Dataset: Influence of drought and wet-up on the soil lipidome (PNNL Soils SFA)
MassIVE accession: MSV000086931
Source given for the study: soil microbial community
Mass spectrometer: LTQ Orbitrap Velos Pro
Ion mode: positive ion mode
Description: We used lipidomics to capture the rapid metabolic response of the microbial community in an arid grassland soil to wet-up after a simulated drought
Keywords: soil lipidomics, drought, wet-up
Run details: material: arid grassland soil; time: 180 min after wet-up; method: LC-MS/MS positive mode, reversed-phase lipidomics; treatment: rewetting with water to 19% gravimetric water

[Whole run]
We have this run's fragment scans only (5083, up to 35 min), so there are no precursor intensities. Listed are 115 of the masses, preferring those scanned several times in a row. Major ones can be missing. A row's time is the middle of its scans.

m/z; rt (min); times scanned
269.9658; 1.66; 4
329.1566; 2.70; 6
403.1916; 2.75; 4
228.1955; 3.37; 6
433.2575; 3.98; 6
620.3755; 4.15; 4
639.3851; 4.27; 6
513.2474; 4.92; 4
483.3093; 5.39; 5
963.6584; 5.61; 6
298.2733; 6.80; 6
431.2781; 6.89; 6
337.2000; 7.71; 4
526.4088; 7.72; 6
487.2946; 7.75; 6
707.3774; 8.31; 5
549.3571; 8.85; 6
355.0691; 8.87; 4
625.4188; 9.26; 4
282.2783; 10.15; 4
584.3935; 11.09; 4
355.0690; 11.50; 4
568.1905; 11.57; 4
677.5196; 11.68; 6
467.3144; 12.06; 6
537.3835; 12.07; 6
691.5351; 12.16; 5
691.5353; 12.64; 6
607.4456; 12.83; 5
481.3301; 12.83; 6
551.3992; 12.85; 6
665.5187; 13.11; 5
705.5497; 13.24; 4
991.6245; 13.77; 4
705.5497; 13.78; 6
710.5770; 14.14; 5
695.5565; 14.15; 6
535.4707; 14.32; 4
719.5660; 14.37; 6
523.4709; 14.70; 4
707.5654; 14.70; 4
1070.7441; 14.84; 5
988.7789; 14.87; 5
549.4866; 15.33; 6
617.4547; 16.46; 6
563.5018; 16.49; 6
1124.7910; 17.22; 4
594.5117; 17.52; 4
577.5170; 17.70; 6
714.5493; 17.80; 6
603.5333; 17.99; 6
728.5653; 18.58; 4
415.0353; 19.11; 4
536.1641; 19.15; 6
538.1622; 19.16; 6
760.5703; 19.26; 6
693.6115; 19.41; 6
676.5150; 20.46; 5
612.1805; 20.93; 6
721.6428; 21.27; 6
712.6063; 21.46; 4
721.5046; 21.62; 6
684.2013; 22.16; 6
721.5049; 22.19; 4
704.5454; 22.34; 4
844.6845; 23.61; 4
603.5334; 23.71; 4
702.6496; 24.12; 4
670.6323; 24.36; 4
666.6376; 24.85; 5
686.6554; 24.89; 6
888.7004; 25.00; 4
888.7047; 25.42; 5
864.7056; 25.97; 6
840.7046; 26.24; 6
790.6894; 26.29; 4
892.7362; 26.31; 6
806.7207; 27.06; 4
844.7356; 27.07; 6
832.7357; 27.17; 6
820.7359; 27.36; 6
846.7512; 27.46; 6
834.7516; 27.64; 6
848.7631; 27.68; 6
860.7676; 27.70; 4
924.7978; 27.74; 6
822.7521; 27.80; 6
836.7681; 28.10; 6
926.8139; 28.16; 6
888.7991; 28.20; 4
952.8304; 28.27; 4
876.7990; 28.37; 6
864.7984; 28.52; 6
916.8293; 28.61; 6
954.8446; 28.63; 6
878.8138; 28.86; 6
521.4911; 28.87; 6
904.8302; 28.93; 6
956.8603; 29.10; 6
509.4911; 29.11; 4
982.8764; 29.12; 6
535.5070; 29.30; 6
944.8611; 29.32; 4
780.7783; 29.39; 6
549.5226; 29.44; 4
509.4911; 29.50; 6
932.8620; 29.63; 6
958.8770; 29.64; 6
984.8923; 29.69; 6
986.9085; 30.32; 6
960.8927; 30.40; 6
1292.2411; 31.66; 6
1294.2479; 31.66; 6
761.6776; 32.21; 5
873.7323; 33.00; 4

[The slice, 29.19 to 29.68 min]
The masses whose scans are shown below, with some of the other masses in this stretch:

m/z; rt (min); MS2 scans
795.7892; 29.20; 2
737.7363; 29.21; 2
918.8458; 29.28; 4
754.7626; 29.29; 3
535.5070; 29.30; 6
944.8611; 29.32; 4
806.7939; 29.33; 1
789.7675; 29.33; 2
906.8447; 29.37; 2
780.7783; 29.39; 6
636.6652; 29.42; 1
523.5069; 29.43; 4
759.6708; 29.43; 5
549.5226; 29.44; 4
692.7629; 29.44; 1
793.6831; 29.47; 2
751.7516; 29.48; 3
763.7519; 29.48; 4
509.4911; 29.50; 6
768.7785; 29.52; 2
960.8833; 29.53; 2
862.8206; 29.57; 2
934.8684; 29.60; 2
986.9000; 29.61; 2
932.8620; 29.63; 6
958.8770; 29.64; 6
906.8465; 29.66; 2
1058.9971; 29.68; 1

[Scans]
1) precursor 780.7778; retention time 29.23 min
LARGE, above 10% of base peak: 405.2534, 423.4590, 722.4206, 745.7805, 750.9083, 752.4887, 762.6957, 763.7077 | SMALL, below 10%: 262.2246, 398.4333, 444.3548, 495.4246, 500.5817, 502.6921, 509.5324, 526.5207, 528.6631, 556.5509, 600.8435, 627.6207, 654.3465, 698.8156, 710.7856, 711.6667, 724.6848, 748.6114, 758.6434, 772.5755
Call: Ion formula probably C50H102NO4+. This scan alone may not settle the call.

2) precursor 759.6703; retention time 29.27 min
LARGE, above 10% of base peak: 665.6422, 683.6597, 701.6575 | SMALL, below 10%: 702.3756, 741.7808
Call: Tentative formulas, best first: C44H92N2O5P+ 0.09.

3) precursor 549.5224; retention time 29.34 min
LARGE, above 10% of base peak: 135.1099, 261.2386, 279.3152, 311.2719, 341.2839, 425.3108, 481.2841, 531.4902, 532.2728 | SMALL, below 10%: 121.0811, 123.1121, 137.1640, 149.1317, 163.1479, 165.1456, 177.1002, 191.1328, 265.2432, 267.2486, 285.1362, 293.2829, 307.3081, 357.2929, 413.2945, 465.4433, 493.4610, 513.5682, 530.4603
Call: Small ions: 163.1479 C12H19+, 149.1317 C11H17+.

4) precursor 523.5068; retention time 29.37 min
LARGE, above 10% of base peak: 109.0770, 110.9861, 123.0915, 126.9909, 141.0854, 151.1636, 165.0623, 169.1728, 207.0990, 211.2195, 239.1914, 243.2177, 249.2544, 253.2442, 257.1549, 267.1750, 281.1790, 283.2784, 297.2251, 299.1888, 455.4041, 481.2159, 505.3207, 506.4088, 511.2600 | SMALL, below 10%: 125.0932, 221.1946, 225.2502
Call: Ion formula probably C34H67O3+. This scan alone may not settle the call.

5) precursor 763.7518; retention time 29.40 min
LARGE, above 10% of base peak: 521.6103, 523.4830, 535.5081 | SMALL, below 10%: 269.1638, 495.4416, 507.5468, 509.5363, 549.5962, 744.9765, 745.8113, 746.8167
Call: Ion formula probably C50H99O4+. This scan alone may not settle the call.

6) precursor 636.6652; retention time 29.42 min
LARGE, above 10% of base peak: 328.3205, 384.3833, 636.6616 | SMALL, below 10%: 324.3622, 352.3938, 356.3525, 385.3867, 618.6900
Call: Ion formula probably C42H86NO2+.

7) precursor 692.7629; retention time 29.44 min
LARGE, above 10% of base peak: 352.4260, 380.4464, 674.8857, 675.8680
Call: Reads as inorganic or metal-containing ion.

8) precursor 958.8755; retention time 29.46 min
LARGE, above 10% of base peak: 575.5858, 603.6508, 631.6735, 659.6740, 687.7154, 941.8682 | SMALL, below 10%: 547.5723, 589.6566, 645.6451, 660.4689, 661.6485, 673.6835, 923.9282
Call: Ion formula probably C61H116NO6+.

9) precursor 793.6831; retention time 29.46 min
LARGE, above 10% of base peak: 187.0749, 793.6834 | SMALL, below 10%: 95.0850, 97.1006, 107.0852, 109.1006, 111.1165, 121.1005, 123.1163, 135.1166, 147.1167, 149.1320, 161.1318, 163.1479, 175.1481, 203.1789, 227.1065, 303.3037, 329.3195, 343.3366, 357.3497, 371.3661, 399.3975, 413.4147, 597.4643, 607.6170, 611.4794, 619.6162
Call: Peaks explained: 607.6170 C44H79+, 187.0749 C12H11O2+, 149.1320 C11H17+. Ion C56H89O2+, likely [M+H]+ of C56H88O2; structure open. Likely class: Prenol lipids.

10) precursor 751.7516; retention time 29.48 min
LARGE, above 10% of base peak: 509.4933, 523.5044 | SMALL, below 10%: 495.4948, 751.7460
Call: Assigned product ions: 523.5044 C34H67O3+, 509.4933 C33H65O3+. Ion formula probably C49H99O4+.

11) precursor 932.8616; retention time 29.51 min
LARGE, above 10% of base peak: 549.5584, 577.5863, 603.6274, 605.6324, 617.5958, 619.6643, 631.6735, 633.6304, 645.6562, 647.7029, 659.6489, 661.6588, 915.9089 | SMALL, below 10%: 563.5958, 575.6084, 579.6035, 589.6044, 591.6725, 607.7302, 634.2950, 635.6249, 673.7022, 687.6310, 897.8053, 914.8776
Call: Assigned ions: 645.6562 C44H85O2+, 631.6735 C44H87O+, 549.5584 C37H73O2+. Ion formula probably C59H114NO6+.

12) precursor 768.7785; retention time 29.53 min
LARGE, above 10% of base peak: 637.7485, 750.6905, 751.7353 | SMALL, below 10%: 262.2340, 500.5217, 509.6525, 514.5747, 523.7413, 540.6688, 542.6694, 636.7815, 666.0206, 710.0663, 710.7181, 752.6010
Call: Ion formula probably C49H102NO4+. This ion alone may not settle the call.

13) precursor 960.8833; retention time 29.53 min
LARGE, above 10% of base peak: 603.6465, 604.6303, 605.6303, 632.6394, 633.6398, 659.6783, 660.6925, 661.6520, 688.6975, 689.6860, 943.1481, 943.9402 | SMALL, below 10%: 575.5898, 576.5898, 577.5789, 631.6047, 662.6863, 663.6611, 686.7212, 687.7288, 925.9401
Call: Composition C61H116NO6+; not identified further. What was isolated is the M+2 isotope of that ion.

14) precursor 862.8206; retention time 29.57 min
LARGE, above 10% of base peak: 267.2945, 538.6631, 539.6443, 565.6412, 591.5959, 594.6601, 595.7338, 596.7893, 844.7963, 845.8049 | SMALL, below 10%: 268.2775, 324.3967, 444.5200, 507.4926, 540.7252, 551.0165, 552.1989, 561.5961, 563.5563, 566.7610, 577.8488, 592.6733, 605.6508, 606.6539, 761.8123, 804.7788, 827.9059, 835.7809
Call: Ion formula probably C55H108NO5+. This scan alone may not settle the call.

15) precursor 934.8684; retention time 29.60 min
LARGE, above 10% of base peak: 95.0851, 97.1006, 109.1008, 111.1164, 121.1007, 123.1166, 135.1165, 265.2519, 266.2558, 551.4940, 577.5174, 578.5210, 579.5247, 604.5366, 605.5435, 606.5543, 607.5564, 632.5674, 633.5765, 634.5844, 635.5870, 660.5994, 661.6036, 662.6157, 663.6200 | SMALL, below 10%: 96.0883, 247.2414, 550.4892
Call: Composition C59H114NO6+; not identified further. What was isolated is the M+2 isotope of that ion.

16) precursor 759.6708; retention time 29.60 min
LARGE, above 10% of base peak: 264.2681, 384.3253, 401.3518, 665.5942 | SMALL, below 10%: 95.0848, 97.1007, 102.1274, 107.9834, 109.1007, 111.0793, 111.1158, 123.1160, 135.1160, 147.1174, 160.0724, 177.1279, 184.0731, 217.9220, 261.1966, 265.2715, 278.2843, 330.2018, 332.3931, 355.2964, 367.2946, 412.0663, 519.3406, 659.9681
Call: Tentative formulas, best first: C44H92N2O5P+ 0.11. Small ions: 109.1007 C8H13+, 102.1274 C6H16N+, 95.0848 C7H11+.

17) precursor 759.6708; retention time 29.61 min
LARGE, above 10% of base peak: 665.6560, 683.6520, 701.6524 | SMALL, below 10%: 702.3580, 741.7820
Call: Tentative formulas, best first: C44H92N2O5P+ 0.15.

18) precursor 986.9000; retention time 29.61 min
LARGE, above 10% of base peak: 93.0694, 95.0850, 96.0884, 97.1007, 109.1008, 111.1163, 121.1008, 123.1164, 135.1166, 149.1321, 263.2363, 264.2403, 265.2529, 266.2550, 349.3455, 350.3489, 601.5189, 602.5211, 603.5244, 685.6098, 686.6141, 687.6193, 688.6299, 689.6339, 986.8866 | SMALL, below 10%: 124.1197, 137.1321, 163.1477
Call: Ion formula probably C63H118NO6+. What was isolated is the M+2 isotope of that ion.

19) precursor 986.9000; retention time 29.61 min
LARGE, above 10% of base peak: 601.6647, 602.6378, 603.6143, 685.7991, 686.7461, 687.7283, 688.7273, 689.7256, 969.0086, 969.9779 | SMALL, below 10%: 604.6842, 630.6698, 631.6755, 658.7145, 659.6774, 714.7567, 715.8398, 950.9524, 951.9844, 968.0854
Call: Ion formula probably C63H118NO6+. What was isolated is the M+2 isotope of that ion.

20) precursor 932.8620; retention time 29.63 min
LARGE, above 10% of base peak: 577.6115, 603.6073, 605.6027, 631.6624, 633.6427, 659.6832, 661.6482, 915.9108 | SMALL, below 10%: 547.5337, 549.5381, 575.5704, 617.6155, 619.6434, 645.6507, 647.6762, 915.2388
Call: Ion formula probably C59H114NO6+. Likely class: Glycerolipids.

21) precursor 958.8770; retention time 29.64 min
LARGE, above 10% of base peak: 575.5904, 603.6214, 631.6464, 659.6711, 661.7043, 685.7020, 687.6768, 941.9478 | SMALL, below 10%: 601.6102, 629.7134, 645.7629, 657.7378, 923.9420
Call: Ion formula probably C61H116NO6+.

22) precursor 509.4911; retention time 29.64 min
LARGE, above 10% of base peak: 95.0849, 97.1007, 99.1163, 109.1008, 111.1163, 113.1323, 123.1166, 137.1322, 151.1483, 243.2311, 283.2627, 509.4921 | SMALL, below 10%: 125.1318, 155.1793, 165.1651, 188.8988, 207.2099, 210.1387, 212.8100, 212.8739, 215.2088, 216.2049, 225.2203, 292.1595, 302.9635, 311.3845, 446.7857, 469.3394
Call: Fragments: 283.2627 C18H35O2+, 109.1008 C8H13+, 97.1007 C7H13+, 95.0849 C7H11+. Ion formula probably C33H65O3+.

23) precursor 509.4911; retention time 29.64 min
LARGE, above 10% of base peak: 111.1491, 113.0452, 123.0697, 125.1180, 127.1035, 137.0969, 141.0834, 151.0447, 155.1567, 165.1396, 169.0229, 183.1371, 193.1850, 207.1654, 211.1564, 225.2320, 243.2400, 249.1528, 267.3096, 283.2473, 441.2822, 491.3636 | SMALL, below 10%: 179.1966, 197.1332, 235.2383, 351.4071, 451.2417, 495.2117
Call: Ion formula probably C33H65O3+. This scan alone may not settle the call. Some main peaks are unassigned, so the spectrum may be mixed.

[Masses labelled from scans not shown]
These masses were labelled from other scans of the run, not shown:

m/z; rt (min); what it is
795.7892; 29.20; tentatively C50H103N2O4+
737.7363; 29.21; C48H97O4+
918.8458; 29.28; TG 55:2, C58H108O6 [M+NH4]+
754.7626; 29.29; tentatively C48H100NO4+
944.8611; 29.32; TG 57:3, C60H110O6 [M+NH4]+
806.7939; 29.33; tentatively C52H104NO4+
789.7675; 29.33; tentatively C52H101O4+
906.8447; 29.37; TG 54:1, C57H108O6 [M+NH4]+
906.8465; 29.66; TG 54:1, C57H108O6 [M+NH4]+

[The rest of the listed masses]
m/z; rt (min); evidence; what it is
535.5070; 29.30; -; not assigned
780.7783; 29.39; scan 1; tentatively C50H102NO4+
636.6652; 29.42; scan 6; tentatively C42H86NO2+
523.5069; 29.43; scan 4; tentatively C34H67O3+
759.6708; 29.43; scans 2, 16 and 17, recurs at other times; not assigned (perhaps background, or a peak's tail)
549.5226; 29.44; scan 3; not assigned
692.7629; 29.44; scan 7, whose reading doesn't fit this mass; not assigned
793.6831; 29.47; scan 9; probably C56H88O2 [M+H]+
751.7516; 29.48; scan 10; tentatively C49H99O4+
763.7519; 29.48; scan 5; tentatively C50H99O4+
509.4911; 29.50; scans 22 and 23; tentatively C33H65O3+
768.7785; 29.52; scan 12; tentatively C49H102NO4+
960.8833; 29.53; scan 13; perhaps an isotope peak of C61H116NO6+
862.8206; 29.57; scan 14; tentatively C55H108NO5+
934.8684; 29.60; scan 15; perhaps an isotope peak of C59H114NO6+
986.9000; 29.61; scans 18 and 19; perhaps an isotope peak of C63H118NO6+
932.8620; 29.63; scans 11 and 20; tentatively C59H114NO6+
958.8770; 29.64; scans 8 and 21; tentatively C61H116NO6+
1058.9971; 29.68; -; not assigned